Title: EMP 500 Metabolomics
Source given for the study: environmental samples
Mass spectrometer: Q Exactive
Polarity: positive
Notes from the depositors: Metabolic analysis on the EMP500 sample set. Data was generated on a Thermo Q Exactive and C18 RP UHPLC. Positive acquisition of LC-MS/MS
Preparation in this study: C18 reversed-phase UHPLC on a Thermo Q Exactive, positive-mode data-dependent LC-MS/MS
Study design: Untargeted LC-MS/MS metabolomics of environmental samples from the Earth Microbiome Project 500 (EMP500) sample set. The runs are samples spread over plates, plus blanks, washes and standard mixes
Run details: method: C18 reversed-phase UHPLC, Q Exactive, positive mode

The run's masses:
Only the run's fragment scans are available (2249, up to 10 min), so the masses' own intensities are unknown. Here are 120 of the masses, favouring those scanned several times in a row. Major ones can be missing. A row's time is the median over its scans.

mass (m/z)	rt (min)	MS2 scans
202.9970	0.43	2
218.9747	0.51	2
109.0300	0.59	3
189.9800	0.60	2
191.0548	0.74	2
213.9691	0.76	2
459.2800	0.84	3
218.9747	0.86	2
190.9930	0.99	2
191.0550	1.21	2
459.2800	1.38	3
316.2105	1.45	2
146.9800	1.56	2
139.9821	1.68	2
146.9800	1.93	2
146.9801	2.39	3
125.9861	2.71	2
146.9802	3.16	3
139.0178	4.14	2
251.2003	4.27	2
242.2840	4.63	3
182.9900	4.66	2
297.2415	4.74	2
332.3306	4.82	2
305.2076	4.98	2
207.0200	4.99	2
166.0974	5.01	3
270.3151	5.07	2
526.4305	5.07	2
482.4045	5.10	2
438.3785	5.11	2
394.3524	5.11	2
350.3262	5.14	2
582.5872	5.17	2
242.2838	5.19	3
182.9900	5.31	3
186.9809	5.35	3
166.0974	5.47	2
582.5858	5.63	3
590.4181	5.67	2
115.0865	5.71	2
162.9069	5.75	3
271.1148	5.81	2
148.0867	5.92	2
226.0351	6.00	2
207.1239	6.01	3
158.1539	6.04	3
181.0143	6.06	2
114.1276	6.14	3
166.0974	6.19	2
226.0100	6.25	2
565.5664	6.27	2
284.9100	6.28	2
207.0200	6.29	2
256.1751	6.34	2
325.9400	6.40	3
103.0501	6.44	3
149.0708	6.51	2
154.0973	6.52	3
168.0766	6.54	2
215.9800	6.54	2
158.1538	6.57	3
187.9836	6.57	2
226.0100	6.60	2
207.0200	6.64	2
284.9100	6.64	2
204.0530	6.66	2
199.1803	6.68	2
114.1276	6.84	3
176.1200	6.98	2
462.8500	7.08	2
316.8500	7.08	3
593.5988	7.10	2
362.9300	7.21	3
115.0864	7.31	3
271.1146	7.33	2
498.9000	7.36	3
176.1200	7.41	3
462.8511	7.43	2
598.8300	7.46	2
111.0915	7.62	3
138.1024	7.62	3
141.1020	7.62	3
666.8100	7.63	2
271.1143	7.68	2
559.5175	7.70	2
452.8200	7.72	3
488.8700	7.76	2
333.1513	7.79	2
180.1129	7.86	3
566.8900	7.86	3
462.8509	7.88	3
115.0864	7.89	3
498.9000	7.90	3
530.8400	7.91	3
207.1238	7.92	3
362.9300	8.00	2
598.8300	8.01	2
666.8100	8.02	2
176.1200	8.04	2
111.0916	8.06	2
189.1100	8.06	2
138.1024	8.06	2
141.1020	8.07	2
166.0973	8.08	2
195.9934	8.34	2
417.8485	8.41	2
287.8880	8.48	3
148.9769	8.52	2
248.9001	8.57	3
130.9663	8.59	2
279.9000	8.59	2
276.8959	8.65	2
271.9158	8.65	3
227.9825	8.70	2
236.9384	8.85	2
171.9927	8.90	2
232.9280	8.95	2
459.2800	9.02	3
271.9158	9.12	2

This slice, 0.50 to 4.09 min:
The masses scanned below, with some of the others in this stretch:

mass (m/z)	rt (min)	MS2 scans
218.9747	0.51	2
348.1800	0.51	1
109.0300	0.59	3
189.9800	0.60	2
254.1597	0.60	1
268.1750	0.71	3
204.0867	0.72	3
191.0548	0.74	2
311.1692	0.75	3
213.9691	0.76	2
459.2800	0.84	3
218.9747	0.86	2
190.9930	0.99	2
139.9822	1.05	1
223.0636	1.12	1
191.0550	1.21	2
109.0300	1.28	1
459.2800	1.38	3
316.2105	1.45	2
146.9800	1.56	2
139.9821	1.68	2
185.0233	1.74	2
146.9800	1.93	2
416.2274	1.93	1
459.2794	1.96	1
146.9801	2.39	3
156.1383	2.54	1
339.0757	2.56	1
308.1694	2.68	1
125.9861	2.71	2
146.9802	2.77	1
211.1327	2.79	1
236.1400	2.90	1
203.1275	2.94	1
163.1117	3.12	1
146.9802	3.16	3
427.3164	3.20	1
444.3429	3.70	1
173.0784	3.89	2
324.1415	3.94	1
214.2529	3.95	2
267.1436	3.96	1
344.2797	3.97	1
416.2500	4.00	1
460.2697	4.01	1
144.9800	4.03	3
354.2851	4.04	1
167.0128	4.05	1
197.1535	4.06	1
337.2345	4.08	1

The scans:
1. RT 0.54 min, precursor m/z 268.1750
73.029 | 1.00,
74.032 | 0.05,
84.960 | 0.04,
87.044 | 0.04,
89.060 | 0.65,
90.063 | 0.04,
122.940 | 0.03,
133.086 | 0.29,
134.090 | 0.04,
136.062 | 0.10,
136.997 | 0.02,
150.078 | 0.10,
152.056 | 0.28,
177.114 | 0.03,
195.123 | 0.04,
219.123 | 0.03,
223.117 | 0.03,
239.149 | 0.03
C11H26NO6+; most likely C11H22O6 as [M+NH4]+. No structure assigned. Confidence 0.96.
Chance of each structure for C11H22O6 [M+NH4]+:
CCOCCOCCOCCOCCOC=O (in silico), p=0.10
3-[2-[2-[2-(2-hydroxyethoxy)ethoxy]ethoxy]ethoxy]propanal, O=CCCOCCOCCOCCOCCO, p=0.09
2-[2-[2-[2-(oxiran-2-ylmethoxy)ethoxy]ethoxy]ethoxy]ethanol, OCCOCCOCCOCCOCC1CO1, p=0.04
not listed, p=0.77
Fragment ions:
73.029 C3H5O2+
89.060 C4H9O2+
133.086 C6H13O3+

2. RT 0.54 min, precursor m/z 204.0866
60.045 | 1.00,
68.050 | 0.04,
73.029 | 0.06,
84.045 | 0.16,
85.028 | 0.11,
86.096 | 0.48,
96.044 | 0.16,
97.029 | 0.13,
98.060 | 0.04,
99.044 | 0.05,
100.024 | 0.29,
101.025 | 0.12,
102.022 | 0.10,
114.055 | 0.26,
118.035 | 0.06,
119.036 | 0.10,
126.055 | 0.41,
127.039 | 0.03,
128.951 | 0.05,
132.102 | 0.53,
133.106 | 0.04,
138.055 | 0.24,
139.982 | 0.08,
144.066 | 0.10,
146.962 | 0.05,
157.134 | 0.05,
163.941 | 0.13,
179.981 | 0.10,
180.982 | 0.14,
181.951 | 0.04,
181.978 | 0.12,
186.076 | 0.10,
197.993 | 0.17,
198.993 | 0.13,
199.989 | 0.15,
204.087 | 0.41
The ion is C8H14NO5+. Confidence 0.99.
Fragment ions:
60.045 C2H6NO+
73.029 C3H5O2+
84.045 C4H6NO+
85.028 C4H5O2+
86.096 C5H12N+
96.044 C5H6NO+
97.029 C5H5O2+
98.060 C5H8NO+
99.044 C5H7O2+
114.055 C5H8NO2+ (C3H6O3 lost)
126.055 C6H8NO2+ (C2H6O3 lost)
132.102 C6H14NO2+ (C2O3 lost)
138.055 C7H8NO2+
144.066 C6H10NO3+ (C2H4O2 lost)
186.076 C8H12NO4+ (H2O lost)
204.087 C8H14NO5+ precursor

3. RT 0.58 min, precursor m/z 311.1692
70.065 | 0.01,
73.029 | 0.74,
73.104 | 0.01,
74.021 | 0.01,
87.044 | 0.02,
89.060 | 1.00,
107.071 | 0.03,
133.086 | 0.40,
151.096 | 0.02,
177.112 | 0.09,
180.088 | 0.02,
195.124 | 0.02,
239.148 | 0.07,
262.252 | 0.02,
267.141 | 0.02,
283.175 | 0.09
C13H27O8+; most likely C13H26O8 as [M+H]+. No structure assigned. Confidence 0.98.
Chance of each structure for C13H26O8 [M+H]+:
O=COCCOCCOCCOCCOCCOCCO, p=0.58
O=C(O)CCOCCOCCOCCOCCOCCO, p=0.03
not listed, p=0.39
Fragment ions:
73.029 C3H5O2+
89.060 C4H9O2+
133.086 C6H13O3+
177.112 C8H17O4+
239.148 C10H23O6+ (C3H4O2 lost)
283.175 C12H27O7+ (CO lost)

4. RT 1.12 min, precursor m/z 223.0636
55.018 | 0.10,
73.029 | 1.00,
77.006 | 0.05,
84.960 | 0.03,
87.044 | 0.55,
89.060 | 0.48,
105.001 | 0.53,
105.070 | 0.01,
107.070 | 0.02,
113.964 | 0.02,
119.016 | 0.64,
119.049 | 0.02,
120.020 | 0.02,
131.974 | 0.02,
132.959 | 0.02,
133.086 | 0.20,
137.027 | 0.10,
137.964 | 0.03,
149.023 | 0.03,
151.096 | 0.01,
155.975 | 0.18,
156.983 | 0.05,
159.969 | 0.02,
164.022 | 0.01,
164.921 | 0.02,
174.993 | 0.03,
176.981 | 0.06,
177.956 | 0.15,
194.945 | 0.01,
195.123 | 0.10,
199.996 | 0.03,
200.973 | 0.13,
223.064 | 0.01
C8H15O5S+; most likely C8H14O5S as [M+H]+. No structure assigned. Confidence 0.93.
Chance of each structure for C8H14O5S [M+H]+:
methyl 3-(3-methoxy-3-oxopropyl)sulfinylpropanoate, COC(=O)CCS(=O)CCC(=O)OC, p=0.53
not listed, p=0.47
Fragment ions:
55.018 C3H3O+
73.029 C3H5O2+
77.006 C2H5OS+
87.044 C4H7O2+
89.060 C4H9O2+
105.001 C3H5O2S+
119.016 C4H7O2S+
133.086 C6H13O3+ (C2H2O2S lost)
137.027 C4H9O3S+ (C4H6O2 lost)
223.064 C8H15O5S+ precursor

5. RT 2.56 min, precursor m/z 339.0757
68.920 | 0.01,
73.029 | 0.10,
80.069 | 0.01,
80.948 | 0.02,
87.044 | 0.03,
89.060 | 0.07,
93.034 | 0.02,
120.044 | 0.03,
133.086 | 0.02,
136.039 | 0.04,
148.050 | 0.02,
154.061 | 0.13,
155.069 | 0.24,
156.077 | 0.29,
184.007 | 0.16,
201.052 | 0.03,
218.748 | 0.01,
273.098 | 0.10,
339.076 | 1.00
C13H15N4O5S+; most likely C13H14N4O5S as [M+H]+. No structure assigned. Confidence 0.96.
Chance of each structure for C13H14N4O5S [M+H]+:
COc1cc(NS(=O)(=O)c2ccc(NC=O)cc2)nc(OC)n1, p=0.49
COc1cc(OC)nc(NS(=O)(=O)c2ccc(NC=O)cc2)n1 (in silico), p=0.06
not listed, p=0.45
Fragment ions:
73.029 C3H5O2+
87.044 C4H7O2+
89.060 C4H9O2+
93.034 C6H5O+
120.044 C7H6NO+
136.039 C7H6NO2+
148.050 C7H6N3O+
154.061 C6H8N3O2+
155.069 C6H9N3O2+•
156.077 C6H10N3O2+
184.007 C7H6NO3S+
273.098 C13H13N4O3+ (H2O2S lost)
339.076 C13H15N4O5S+ precursor

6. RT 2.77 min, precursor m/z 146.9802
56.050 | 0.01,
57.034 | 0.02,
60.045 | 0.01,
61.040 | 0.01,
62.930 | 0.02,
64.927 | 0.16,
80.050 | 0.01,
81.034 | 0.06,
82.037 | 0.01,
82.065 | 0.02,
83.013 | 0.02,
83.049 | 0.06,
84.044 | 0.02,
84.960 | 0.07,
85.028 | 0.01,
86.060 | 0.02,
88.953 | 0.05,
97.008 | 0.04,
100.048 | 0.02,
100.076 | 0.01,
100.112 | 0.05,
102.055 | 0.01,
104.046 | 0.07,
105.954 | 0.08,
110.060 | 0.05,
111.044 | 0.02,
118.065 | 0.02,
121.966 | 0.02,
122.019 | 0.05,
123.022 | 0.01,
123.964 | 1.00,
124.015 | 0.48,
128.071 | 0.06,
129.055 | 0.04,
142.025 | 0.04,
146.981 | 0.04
No confident match or formula.

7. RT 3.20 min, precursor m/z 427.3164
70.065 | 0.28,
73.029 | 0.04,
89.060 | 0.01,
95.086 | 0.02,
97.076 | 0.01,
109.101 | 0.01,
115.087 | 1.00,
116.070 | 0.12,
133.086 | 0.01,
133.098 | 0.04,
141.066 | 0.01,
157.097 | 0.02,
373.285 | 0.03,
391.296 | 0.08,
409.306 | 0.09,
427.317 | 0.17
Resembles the [M+H]+ spectrum of FA 16:1 amide of ornithine (m/z 369.3112); the precursor differs by +C2H2O2. Ion C23H43N2O5+, neutral C23H42N2O5. The scaffold is a hypothesis.
Fragment ions:
70.065 C4H8N+
95.086 C7H11+
97.076 C5H9N2+
109.101 C8H13+
115.087 C5H11N2O+
116.070 C5H10NO2+
133.098 C5H13N2O2+
157.097 C7H13N2O2+
391.296 C23H39N2O3+ (2 H2O lost)
409.306 C23H41N2O4+ (H2O lost)
427.317 C23H43N2O5+ precursor

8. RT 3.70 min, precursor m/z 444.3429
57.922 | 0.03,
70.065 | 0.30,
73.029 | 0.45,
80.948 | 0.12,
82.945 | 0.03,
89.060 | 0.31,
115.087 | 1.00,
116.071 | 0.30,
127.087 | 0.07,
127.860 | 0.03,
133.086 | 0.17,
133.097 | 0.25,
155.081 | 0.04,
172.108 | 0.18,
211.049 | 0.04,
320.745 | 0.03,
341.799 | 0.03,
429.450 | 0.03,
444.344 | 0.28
C23H46N3O5+; most likely C23H45N3O5 as [M+H]+. No structure assigned. Confidence 0.92.
Chance of each structure for C23H45N3O5 [M+H]+:
CCCCCCCCCCCCCC(O)CC(=O)NCC(=O)NC(CCCN)C(=O)O (in silico), p=0.21
not listed, p=0.79
Fragment ions:
70.065 C4H8N+
73.029 C3H5O2+
115.087 C5H11N2O+
116.071 C5H10NO2+
127.087 C6H11N2O+
133.097 C5H13N2O2+
172.108 C7H14N3O2+
444.344 C23H46N3O5+ precursor

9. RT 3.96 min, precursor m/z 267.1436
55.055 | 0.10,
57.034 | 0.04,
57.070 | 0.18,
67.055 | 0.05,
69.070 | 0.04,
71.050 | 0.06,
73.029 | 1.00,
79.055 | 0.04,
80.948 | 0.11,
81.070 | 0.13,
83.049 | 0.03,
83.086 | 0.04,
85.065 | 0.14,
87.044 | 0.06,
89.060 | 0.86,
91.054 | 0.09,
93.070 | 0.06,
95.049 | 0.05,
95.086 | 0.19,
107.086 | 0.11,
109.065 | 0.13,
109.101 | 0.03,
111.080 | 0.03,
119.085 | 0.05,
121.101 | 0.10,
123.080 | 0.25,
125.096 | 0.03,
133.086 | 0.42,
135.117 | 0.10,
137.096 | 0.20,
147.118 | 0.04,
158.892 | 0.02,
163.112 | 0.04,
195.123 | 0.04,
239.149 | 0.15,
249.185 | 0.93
Ion formula probably C11H23O7+. Confidence 0.58.
Chance of each structure for C11H22O7 [M+H]+:
O=C(O)CCOCCOCCOCCOCCO (in silico), p=0.11
not listed, p=0.89
Fragment ions:
55.055 C4H7+
57.070 C4H9+
67.055 C5H7+
71.050 C4H7O+
73.029 C3H5O2+
79.055 C6H7+
81.070 C6H9+
83.086 C6H11+
85.065 C5H9O+
87.044 C4H7O2+
89.060 C4H9O2+
91.054 C7H7+
93.070 C7H9+
95.049 C6H7O+
95.086 C7H11+
107.086 C8H11+
109.065 C7H9O+
119.085 C9H11+
121.101 C9H13+
123.080 C8H11O+
133.086 C6H13O3+
135.117 C10H15+
137.096 C9H13O+
239.149 C10H23O6+ (CO lost)

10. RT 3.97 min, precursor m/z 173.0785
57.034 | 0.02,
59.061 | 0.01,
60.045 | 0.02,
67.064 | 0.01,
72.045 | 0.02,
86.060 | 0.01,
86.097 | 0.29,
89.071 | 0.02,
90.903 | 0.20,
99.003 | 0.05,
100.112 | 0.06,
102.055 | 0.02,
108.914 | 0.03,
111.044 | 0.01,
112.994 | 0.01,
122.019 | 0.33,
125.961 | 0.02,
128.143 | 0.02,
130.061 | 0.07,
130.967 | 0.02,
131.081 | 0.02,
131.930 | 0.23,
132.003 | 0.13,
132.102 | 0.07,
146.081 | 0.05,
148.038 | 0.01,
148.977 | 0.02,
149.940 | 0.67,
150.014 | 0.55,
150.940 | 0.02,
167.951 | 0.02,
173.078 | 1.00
No annotation.

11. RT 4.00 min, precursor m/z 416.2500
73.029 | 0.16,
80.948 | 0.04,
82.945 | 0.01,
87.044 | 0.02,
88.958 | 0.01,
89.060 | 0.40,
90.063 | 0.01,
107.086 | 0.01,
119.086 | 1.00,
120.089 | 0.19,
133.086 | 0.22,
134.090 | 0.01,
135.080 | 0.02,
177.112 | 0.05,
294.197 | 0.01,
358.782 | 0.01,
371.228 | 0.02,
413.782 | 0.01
C17H38NO10+; most likely C17H34O10 as [M+NH4]+. No structure assigned. Confidence 0.87.
Chance of each structure for C17H34O10 [M+NH4]+:
O=COCCOCCOCCOCCOCCOCCOCCOCCO (in silico), p=0.22
not listed, p=0.78
Fragment ions:
73.029 C3H5O2+
89.060 C4H9O2+
119.086 C9H11+
133.086 C6H13O3+
177.112 C8H17O4+

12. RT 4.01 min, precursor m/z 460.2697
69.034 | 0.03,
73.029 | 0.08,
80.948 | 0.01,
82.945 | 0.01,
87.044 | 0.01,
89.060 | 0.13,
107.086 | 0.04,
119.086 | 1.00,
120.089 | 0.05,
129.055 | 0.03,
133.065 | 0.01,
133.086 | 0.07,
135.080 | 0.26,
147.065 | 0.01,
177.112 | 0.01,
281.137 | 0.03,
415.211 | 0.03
C26H38NO6+; most likely C26H34O6 as [M+NH4]+. No structure assigned. A better scan would help confirm this. Confidence 0.72.
Fragment ions:
73.029 C3H5O2+
119.086 C9H11+
135.080 C9H11O+

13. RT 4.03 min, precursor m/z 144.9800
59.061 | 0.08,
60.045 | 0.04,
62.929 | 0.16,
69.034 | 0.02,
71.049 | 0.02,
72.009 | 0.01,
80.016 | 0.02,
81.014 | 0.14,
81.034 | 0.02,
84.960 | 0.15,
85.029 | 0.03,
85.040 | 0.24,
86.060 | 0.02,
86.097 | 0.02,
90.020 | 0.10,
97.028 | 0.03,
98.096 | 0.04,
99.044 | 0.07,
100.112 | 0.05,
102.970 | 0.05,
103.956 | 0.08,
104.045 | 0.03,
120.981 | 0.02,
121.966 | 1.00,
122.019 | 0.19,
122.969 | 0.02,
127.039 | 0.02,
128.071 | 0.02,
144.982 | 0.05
Mass differences fit C2H4O2 to 84.960.

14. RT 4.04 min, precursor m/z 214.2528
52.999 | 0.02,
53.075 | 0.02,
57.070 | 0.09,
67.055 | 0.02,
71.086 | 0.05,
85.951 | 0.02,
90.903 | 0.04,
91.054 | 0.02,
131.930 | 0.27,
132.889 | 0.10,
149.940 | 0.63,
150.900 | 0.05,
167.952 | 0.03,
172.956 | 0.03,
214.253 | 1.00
Ion formula probably C14H32N+.

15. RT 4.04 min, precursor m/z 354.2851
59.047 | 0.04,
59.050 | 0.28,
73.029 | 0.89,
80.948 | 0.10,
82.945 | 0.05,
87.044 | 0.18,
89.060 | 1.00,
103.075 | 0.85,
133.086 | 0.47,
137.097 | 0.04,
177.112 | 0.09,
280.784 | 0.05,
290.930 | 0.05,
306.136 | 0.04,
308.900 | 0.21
C17H40NO6+; most likely C17H36O6 as [M+NH4]+. No structure assigned. A better scan would help confirm this. Confidence 0.88.
Chance of each structure for C17H36O6 [M+NH4]+:
CCCCOCCOCCOCOCCOCCOCCCC, p=0.38
not listed, p=0.62
Fragment ions:
59.050 C3H7O+
73.029 C3H5O2+
87.044 C4H7O2+
89.060 C4H9O2+
103.075 C5H11O2+
133.086 C6H13O3+
137.097 C9H13O+
177.112 C8H17O4+

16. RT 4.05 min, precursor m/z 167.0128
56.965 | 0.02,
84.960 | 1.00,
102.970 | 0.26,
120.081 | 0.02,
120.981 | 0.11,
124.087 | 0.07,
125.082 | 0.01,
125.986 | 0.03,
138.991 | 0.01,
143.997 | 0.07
Likely inorganic or metal-containing ion. Confidence 0.80.

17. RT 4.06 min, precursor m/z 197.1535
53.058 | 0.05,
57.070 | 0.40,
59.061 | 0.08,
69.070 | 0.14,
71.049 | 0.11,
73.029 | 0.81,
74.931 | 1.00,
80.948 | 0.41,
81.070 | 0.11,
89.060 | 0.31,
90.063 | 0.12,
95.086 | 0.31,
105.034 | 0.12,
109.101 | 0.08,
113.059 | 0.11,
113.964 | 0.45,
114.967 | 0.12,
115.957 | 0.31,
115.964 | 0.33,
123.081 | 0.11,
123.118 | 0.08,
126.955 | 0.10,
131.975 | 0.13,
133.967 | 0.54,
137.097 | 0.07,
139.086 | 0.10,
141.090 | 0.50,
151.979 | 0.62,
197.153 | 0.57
C12H21O2+; most likely C12H20O2 as [M+H]+. No structure assigned. Much of the strong signal is not assigned to this ion.

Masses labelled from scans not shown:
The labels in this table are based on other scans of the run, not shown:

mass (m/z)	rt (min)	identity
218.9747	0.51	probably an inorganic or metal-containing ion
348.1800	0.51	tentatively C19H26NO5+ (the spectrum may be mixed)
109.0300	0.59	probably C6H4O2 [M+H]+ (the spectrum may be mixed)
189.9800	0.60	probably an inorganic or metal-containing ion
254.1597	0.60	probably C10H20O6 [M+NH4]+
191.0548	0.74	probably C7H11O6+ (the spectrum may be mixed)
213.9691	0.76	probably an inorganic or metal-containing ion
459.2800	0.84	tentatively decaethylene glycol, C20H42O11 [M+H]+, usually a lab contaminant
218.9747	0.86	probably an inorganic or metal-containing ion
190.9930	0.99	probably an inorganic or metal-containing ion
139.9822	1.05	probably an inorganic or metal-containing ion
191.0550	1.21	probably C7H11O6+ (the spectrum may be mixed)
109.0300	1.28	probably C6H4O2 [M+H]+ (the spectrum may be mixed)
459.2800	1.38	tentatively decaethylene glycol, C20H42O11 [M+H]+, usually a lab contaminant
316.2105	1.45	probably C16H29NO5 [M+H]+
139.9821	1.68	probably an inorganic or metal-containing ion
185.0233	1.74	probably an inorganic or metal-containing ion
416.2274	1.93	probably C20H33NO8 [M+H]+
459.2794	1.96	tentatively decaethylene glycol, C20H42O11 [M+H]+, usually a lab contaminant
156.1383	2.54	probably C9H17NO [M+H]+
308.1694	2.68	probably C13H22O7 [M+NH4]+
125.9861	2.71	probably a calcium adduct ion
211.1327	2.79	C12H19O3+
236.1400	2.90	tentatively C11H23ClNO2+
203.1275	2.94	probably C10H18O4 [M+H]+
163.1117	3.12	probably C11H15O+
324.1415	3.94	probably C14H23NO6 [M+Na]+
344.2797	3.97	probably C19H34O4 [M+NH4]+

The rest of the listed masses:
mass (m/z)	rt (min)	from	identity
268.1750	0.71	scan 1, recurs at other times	probably C11H22O6 [M+NH4]+ (perhaps background, or a peak's tail)
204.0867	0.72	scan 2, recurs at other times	C8H14NO5+ (perhaps background, or a peak's tail)
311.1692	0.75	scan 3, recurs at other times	probably C13H26O8 [M+H]+ (perhaps background, or a peak's tail)
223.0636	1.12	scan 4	probably C8H14O5S [M+H]+
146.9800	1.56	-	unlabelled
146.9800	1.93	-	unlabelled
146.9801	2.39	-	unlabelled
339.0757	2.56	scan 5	probably C13H14N4O5S [M+H]+
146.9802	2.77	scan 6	unlabelled
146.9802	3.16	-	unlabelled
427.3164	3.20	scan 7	probably C23H42N2O5 [M+H]+
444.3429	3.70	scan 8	probably C23H45N3O5 [M+H]+
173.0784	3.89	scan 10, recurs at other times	unlabelled (perhaps background, or a peak's tail)
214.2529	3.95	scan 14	tentatively C14H32N+
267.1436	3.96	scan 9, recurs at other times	tentatively C11H23O7+ (perhaps background, or a peak's tail)
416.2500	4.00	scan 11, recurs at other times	probably C17H34O10 [M+NH4]+ (perhaps background, or a peak's tail)
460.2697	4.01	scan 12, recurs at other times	probably C26H34O6 [M+NH4]+ (perhaps background, or a peak's tail)
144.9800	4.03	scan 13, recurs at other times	unlabelled (perhaps background, or a peak's tail)
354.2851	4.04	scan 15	probably C17H36O6 [M+NH4]+
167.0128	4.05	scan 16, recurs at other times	probably an inorganic or metal-containing ion (perhaps background, or a peak's tail)
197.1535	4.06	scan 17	probably C12H20O2 [M+H]+ (the spectrum may be mixed)
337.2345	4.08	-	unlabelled